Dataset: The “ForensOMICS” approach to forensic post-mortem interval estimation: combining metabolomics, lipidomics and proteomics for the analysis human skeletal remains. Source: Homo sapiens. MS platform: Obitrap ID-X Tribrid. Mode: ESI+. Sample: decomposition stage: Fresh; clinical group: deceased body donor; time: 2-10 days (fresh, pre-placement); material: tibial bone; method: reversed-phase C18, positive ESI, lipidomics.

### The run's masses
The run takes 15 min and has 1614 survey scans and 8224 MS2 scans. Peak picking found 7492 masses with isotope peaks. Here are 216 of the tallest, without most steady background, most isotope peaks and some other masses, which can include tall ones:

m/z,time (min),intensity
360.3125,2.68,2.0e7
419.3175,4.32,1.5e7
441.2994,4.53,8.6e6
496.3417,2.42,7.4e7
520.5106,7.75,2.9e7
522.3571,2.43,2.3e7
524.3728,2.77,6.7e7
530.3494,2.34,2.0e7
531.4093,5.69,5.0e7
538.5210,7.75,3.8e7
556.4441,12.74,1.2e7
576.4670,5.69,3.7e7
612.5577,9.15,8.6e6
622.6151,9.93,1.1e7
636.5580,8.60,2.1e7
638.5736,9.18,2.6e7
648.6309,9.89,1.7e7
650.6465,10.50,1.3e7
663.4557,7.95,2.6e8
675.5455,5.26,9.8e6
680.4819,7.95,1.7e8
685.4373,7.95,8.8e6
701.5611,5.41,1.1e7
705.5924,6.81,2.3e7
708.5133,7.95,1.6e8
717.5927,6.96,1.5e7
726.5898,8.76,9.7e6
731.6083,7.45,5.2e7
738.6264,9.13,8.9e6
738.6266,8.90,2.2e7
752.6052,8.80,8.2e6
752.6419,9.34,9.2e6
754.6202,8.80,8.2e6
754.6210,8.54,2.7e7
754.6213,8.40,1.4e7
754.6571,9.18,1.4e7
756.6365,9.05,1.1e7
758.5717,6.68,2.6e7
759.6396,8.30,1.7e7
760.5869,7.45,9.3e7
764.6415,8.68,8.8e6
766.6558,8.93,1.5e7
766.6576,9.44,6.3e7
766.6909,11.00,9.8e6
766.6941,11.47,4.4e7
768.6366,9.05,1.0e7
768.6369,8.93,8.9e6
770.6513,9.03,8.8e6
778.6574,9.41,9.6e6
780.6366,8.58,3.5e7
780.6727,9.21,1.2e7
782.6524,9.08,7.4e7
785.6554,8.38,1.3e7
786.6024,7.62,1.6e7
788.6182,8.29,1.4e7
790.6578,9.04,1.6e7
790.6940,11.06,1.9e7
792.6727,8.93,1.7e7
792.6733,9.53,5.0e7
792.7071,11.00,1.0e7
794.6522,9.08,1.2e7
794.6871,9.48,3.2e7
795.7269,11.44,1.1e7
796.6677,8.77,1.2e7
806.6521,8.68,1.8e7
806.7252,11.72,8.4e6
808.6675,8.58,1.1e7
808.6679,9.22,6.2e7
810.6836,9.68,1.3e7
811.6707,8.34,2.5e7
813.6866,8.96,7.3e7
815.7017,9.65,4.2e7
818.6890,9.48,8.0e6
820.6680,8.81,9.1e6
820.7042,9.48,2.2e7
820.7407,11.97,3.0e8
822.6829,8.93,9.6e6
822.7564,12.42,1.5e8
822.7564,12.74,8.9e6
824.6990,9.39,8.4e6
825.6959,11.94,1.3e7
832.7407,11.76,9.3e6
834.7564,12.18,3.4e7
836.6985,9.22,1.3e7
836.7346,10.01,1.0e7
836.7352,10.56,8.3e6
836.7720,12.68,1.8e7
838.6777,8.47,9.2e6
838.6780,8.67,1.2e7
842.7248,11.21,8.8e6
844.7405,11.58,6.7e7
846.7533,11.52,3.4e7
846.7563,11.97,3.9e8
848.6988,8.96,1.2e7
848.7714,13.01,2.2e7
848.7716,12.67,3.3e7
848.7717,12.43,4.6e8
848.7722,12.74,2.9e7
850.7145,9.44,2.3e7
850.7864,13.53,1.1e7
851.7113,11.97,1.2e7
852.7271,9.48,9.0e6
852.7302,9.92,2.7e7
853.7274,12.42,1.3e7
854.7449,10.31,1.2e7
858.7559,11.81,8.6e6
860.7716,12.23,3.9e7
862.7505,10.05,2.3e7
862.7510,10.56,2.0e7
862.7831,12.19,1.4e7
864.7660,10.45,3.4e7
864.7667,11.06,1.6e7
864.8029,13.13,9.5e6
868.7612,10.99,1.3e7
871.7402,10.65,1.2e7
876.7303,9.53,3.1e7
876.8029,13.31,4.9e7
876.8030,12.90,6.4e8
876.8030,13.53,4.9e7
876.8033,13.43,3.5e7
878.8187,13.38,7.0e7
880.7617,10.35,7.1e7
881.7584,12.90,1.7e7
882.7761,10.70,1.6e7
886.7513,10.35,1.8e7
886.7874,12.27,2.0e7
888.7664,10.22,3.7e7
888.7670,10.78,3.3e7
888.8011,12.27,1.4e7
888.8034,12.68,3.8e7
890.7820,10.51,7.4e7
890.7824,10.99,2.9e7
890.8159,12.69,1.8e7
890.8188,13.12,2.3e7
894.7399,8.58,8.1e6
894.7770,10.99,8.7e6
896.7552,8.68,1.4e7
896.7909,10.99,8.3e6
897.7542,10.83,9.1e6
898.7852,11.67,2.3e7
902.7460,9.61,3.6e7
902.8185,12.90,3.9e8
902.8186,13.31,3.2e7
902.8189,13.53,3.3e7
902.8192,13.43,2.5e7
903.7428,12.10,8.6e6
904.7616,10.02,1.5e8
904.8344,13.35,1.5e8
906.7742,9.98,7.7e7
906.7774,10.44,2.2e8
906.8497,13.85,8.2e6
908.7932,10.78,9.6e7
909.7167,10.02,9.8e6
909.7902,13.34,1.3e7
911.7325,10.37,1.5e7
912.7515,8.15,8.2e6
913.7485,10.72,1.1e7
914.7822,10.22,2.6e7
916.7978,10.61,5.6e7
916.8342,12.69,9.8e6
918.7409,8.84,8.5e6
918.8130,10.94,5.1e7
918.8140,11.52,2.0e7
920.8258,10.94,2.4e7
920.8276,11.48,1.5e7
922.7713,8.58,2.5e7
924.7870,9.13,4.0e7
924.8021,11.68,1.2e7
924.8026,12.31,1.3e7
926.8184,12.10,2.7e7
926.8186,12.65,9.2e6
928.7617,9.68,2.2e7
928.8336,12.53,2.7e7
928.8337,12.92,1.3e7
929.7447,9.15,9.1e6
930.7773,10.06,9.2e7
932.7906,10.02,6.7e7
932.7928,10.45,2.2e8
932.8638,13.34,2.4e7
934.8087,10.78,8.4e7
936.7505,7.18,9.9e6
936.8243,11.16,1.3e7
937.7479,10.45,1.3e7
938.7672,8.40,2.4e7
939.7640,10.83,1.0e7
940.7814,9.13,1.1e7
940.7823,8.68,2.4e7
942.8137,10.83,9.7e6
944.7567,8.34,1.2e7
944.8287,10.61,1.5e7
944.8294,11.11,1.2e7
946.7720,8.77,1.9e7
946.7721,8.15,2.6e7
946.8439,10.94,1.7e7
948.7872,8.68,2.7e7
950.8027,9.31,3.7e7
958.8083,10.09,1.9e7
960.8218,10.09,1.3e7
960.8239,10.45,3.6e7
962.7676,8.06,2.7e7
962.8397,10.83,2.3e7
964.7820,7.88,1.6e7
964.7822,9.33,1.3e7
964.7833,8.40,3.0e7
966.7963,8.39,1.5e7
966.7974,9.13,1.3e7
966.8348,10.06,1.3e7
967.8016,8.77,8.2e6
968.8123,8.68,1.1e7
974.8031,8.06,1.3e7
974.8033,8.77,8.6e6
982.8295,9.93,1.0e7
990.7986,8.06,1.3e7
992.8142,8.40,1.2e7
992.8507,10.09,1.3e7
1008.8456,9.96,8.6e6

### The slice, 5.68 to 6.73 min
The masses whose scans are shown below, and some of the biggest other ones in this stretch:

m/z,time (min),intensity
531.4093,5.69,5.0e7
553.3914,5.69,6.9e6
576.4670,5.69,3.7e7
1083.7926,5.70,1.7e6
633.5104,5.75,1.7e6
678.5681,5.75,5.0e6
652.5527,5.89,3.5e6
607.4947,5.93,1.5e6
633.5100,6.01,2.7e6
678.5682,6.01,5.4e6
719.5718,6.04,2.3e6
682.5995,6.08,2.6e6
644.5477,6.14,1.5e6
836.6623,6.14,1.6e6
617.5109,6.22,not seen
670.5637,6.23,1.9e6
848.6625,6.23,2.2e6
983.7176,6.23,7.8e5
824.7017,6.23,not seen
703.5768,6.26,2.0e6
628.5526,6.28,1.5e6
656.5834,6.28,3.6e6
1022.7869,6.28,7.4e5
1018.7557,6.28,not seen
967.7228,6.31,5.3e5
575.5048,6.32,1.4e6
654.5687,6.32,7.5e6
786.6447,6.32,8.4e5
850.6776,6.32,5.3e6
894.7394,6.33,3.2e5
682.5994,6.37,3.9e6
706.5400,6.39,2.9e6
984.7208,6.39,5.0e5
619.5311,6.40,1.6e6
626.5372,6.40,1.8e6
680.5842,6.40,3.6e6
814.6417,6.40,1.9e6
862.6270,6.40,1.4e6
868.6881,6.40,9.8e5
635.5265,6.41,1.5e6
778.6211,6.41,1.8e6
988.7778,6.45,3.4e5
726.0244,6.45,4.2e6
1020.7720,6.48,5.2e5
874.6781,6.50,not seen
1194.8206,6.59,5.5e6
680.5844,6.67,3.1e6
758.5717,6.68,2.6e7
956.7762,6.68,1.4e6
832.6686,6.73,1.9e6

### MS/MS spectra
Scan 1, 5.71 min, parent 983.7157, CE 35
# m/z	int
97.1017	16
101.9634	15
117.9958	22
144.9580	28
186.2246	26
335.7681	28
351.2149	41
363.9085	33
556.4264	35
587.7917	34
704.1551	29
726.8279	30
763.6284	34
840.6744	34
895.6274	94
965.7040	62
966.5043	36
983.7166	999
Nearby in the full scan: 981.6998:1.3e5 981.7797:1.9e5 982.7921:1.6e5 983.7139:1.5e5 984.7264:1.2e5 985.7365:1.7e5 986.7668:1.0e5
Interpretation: Losses from the precursor: H2O to 965.7040. By mass alone: 97.1017 C7H13+. No confident formula. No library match.

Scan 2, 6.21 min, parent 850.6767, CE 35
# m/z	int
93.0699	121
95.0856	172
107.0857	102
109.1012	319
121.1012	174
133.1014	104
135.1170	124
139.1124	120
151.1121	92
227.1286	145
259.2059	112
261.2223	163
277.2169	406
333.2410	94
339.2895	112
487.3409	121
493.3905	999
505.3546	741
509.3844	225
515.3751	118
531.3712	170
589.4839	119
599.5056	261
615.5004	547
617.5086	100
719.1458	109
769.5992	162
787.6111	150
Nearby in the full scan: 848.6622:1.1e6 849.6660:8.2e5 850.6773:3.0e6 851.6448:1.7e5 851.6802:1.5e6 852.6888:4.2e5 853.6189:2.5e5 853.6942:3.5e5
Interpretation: Best ion formula, uncertain: C50H92NO9+.
Assigned peaks:
- m/z 787.6111 C48H83O8+
- m/z 769.5992 C48H81O7+
- m/z 615.5004 C39H67O5+
- m/z 599.5056 C39H67O4+
- m/z 589.4839 C37H65O5+
- m/z 509.3844 C30H53O6+
- m/z 505.3546 C30H49O6+
- m/z 493.3905 C30H53O5+
- m/z 339.2895 C21H39O3+
- m/z 277.2169 C18H29O2+
- m/z 261.2223 C18H29O+
- m/z 259.2059 C18H27O+
- m/z 227.1286 C12H19O4+
- m/z 151.1121 C10H15O+
- m/z 139.1124 C9H15O+
- m/z 135.1170 C10H15+
- m/z 121.1012 C9H13+
- m/z 109.1012 C8H13+
- m/z 107.0857 C8H11+
- m/z 95.0856 C7H11+
- m/z 93.0699 C7H9+

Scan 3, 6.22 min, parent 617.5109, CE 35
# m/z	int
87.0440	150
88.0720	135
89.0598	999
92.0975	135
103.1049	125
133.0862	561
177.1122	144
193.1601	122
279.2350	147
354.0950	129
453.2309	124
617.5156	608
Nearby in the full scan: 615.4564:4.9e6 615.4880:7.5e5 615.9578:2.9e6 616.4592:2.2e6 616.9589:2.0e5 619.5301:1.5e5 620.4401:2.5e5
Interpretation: By mass alone: 89.0598 C4H9O2+, 87.0440 C4H7O2+. Possible markers: 89.0598 (polyethylene glycol unit). Candidate ion formulas, none certain: C34H69N2O7+, score 0.21. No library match.

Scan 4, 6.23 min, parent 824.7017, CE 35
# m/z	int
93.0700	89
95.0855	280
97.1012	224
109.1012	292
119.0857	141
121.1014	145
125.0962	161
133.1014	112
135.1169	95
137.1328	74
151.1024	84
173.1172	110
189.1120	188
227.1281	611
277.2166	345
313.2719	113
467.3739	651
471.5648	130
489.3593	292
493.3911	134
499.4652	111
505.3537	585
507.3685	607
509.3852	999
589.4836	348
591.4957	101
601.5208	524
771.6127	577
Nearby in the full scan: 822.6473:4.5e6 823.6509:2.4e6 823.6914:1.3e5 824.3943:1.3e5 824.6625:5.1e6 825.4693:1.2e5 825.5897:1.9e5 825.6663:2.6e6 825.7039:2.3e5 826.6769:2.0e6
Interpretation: Best ion formula, uncertain: C49H94NO8+.
Assigned peaks:
- m/z 509.3852 C30H53O6+
- m/z 493.3911 C30H53O5+
- m/z 467.3739 C28H51O5+
- m/z 277.2166 C18H29O2+
- m/z 227.1281 C12H19O4+
- m/z 189.1120 C9H17O4+
- m/z 173.1172 C9H17O3+
- m/z 137.1328 C10H17+
- m/z 135.1169 C10H15+
- m/z 125.0962 C8H13O+
- m/z 121.1014 C9H13+
- m/z 119.0857 C9H11+
- m/z 109.1012 C8H13+
- m/z 97.1012 C7H13+
- m/z 95.0855 C7H11+
- m/z 93.0700 C7H9+

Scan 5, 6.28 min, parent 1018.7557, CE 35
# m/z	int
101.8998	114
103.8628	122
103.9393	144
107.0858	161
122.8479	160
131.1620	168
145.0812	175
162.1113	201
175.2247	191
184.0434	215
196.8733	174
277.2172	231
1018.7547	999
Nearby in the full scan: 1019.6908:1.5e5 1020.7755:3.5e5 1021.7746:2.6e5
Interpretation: Best ion formula, uncertain: C59H104NO12+. This scan alone may not settle the call.

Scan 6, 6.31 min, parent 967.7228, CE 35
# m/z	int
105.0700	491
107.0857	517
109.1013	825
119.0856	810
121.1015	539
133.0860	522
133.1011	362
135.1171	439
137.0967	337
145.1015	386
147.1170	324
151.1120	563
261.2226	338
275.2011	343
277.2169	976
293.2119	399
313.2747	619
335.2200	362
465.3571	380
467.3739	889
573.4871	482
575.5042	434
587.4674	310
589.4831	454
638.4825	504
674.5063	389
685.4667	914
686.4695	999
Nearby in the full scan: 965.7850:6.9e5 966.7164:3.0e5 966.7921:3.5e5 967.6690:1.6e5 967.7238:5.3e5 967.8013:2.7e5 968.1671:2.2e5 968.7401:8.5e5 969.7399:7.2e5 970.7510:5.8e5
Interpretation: By mass alone: 151.1120 C10H15O+, 147.1170 C11H15+, 145.1015 C11H13+, 137.0967 C9H13O+, 135.1171 C10H15+, 121.1015 C9H13+, 119.0856 C9H11+, 109.1013 C8H13+, 107.0857 C8H11+, 105.0700 C8H9+. No confident formula. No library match. The spectrum may be mixed.

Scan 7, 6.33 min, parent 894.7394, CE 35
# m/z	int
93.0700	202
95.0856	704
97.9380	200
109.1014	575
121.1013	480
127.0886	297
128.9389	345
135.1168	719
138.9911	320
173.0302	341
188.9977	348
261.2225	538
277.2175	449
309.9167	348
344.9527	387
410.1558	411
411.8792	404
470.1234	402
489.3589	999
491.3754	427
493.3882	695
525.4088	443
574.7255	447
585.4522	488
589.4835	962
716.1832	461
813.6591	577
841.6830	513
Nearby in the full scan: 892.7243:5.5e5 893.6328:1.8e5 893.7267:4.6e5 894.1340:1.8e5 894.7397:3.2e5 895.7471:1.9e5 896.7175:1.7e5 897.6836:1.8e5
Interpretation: By mass alone: 135.1168 C10H15+, 121.1013 C9H13+, 109.1014 C8H13+, 95.0856 C7H11+, 93.0700 C7H9+. No confident formula. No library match.

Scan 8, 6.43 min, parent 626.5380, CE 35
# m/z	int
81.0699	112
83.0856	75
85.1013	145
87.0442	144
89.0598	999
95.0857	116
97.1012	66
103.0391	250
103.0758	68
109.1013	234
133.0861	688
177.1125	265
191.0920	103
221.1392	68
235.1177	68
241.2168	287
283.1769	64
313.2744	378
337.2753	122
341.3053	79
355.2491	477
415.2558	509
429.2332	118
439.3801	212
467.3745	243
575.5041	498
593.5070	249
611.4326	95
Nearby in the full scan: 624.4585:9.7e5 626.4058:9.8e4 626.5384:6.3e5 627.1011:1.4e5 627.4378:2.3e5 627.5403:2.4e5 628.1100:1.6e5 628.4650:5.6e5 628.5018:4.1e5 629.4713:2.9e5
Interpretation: Best ion formula, uncertain: C37H72NO6+.
Assigned peaks:
- m/z 467.3745 C28H51O5+
- m/z 439.3801 C27H51O4+
- m/z 355.2491 C20H35O5+
- m/z 341.3053 C21H41O3+
- m/z 337.2753 C21H37O3+
- m/z 313.2744 C19H37O3+
- m/z 241.2168 C15H29O2+
- m/z 235.1177 C10H19O6+
- m/z 191.0920 C8H15O5+
- m/z 109.1013 C8H13+
- m/z 103.0758 C5H11O2+
- m/z 103.0391 C4H7O3+
- m/z 97.1012 C7H13+
- m/z 95.0857 C7H11+
- m/z 87.0442 C4H7O2+
- m/z 85.1013 C6H13+
- m/z 83.0856 C6H11+
- m/z 81.0699 C6H9+

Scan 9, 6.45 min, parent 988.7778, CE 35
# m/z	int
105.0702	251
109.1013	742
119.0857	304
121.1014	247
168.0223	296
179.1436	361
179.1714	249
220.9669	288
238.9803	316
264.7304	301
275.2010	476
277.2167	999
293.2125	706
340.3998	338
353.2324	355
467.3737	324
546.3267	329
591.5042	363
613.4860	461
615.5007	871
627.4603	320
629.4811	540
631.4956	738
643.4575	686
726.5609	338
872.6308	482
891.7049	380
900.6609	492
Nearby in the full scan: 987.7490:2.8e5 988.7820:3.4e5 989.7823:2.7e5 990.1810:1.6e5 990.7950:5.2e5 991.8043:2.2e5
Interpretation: By mass alone: 121.1014 C9H13+, 119.0857 C9H11+, 109.1013 C8H13+, 105.0702 C8H9+. No confident formula. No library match.

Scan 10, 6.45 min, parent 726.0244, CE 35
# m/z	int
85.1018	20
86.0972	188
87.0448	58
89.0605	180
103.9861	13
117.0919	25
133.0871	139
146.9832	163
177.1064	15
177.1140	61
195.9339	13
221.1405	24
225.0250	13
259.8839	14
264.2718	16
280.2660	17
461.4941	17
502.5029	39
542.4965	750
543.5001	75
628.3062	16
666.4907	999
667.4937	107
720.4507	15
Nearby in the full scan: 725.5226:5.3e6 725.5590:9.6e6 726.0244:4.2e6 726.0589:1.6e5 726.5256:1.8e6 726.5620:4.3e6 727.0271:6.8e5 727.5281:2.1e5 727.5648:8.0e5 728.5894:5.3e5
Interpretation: By mass alone: 89.0605 C4H9O2+, 87.0448 C4H7O2+, 86.0972 C5H12N+. Possible markers: 89.0605 (polyethylene glycol unit), 86.0972 (leucine or isoleucine immonium). No confident formula. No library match. The spectrum may be mixed.

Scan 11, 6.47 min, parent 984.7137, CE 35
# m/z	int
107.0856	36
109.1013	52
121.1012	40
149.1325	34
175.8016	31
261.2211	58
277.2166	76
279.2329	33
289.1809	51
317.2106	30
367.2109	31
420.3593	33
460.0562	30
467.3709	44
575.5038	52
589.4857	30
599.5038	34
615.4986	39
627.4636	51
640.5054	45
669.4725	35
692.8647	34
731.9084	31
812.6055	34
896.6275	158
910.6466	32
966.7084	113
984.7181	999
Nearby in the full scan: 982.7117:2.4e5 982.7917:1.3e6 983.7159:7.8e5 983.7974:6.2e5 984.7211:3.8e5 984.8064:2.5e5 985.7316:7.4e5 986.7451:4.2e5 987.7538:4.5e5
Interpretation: By mass alone: 149.1325 C11H17+, 121.1012 C9H13+, 109.1013 C8H13+, 107.0856 C8H11+. No confident formula. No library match.

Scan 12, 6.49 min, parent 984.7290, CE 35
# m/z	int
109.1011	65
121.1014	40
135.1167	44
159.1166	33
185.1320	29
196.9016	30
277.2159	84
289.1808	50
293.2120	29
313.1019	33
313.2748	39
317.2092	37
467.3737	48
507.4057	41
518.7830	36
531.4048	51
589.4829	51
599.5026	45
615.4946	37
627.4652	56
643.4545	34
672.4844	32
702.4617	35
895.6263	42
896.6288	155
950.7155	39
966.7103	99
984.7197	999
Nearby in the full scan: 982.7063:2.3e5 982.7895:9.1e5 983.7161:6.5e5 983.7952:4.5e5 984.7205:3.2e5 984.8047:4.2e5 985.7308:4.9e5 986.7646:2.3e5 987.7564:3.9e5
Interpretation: By mass alone: 159.1166 C12H15+, 135.1167 C10H15+, 121.1014 C9H13+, 109.1011 C8H13+. No confident formula. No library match. The spectrum may be mixed.

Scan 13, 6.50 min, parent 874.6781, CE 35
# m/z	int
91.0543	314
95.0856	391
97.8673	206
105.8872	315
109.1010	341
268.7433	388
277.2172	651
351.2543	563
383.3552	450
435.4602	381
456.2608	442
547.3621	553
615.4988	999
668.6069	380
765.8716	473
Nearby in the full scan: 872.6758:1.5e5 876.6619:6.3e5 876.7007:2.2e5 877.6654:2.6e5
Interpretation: By mass alone: 109.1010 C8H13+, 95.0856 C7H11+, 91.0543 C7H7+. Possible markers: 91.0543 (benzyl or tropylium). No confident formula. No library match.

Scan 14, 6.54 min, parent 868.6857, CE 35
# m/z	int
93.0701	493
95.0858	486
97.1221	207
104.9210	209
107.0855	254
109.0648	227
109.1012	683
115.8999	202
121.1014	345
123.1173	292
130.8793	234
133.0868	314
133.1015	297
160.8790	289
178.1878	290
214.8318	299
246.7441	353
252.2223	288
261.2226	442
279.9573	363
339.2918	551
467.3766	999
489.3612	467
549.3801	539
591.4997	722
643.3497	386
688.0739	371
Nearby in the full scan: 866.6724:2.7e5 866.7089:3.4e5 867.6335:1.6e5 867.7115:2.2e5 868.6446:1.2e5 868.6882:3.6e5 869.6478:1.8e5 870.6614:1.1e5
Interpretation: By mass alone: 123.1173 C9H15+, 121.1014 C9H13+, 109.1012 C8H13+, 109.0648 C7H9O+, 107.0855 C8H11+, 95.0858 C7H11+, 93.0701 C7H9+. No confident formula. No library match.

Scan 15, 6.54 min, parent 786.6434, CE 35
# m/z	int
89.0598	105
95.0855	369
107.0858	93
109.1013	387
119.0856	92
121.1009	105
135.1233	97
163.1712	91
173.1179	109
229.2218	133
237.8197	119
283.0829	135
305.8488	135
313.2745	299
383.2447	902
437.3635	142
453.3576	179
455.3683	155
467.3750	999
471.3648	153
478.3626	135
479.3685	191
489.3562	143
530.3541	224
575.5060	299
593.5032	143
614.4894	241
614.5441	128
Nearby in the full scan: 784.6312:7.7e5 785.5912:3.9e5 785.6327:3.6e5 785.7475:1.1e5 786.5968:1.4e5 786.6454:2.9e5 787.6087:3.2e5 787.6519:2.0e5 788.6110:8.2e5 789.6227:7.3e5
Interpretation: By mass alone: 173.1179 C9H17O3+, 121.1009 C9H13+, 119.0856 C9H11+, 109.1013 C8H13+, 107.0858 C8H11+, 95.0855 C7H11+, 89.0598 C4H9O2+. No confident formula. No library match.

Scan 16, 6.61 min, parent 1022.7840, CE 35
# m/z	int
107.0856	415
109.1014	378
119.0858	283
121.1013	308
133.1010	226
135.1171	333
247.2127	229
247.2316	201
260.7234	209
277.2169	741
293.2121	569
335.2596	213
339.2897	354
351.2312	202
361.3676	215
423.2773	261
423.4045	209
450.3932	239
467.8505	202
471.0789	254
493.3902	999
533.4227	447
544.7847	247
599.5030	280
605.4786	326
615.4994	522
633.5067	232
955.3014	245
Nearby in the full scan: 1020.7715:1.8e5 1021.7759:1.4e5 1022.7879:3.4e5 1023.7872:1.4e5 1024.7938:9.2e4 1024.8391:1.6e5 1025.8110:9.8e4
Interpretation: By mass alone: 135.1171 C10H15+, 121.1013 C9H13+, 119.0858 C9H11+, 109.1014 C8H13+, 107.0856 C8H11+. No confident formula. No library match.

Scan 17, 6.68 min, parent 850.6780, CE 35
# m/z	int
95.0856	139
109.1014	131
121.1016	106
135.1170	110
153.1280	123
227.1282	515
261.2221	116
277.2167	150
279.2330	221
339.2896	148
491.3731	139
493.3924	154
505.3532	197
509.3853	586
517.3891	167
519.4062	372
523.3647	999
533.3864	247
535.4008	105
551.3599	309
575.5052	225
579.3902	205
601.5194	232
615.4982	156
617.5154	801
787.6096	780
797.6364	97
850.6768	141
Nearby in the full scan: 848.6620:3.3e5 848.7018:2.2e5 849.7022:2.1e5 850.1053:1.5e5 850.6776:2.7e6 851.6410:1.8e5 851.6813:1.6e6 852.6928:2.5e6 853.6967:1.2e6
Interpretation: Best ion formula, uncertain: C50H92NO9+.
Assigned peaks:
- m/z 850.6768 precursor
- m/z 787.6096 C48H83O8+
- m/z 617.5154 C39H69O5+
- m/z 615.4982 C39H67O5+
- m/z 601.5194 C39H69O4+
- m/z 579.3902 C33H55O8+
- m/z 575.5052 C37H67O4+
- m/z 551.3599 C31H51O8+
- m/z 535.4008 C32H55O6+
- m/z 533.3864 C32H53O6+
- m/z 523.3647 C30H51O7+
- m/z 519.4062 C32H55O5+
- m/z 517.3891 C32H53O5+
- m/z 509.3853 C30H53O6+
- m/z 505.3532 C30H49O6+
- m/z 491.3731 C30H51O5+
- m/z 339.2896 C21H39O3+
- m/z 279.2330 C18H31O2+
- m/z 277.2167 C18H29O2+
- m/z 261.2221 C18H29O+
- m/z 227.1282 C12H19O4+
- m/z 153.1280 C10H17O+
- m/z 135.1170 C10H15+
- m/z 121.1016 C9H13+
- m/z 109.1014 C8H13+
- m/z 95.0856 C7H11+

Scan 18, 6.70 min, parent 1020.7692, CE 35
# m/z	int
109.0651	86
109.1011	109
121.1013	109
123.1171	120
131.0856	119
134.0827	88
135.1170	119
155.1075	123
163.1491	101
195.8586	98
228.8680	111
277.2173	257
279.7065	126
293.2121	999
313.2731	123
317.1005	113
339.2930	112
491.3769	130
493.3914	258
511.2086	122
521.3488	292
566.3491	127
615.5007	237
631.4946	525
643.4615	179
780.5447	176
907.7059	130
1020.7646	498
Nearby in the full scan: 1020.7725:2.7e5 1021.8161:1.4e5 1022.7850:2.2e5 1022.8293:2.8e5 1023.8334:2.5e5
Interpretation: By mass alone: 135.1170 C10H15+, 131.0856 C10H11+, 123.1171 C9H15+, 121.1013 C9H13+, 109.1011 C8H13+, 109.0651 C7H9O+. No confident formula. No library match.

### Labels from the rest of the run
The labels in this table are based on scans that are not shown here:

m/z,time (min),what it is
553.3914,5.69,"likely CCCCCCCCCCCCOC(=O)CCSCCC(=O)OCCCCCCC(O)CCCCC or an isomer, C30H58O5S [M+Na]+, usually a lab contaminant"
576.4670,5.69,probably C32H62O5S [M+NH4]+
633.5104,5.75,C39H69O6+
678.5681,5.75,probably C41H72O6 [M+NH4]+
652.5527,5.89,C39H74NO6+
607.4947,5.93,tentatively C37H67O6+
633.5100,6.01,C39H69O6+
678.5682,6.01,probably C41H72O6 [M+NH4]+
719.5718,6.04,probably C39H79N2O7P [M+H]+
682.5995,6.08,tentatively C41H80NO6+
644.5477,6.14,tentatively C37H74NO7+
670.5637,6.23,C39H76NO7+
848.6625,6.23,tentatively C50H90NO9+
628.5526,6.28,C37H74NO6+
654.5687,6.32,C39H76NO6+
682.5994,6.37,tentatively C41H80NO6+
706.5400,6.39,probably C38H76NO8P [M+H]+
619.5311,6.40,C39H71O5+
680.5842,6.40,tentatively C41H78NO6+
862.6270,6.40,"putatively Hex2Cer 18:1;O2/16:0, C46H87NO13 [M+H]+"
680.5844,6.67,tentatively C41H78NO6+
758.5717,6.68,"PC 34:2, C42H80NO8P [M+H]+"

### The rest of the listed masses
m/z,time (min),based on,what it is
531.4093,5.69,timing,"probably [M+H]+ of the molecule that gives 553.3914 (likely CCCCCCCCCCCCOC(=O)CCSCCC(=O)OCCCCCCC(O)CCCCC or an isomer), usually a lab contaminant"
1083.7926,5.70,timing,"probably [2M+Na]+ of the molecule that gives 553.3914 (likely CCCCCCCCCCCCOC(=O)CCSCCC(=O)OCCCCCCC(O)CCCCC or an isomer), usually a lab contaminant"
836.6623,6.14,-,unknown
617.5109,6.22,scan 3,unknown
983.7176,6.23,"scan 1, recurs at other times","unknown (perhaps background, or a peak's tail)"
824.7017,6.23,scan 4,"tentatively C49H94NO8+ (not in the survey scan, so doubtful)"
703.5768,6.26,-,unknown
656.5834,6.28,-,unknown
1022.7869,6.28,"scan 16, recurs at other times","unknown (perhaps background, or a peak's tail)"
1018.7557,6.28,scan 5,"tentatively C59H104NO12+ (not in the survey scan, so doubtful)"
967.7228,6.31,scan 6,unknown
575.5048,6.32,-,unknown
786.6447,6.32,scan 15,unknown
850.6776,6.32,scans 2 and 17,tentatively C50H92NO9+
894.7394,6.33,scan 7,unknown
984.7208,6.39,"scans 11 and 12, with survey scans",probably an isotope peak of 983.7170
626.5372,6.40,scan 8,tentatively C37H72NO6+
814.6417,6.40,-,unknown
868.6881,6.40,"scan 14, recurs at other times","unknown (perhaps background, or a peak's tail)"
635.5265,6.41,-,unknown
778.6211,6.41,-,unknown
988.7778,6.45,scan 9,unknown
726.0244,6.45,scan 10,unknown
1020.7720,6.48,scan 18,unknown
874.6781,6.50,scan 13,unknown
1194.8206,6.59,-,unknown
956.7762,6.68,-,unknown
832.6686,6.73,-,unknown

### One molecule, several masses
- At 5.69 min, 3 masses probably come from one molecule, likely CCCCCCCCCCCCOC(=O)CCSCCC(=O)OCCCCCCC(O)CCCCC or an isomer (C30H58O5S), usually a lab contaminant: 553.3914 [M+Na]+, 531.4093 [M+H]+ and 1083.7926 [2M+Na]+.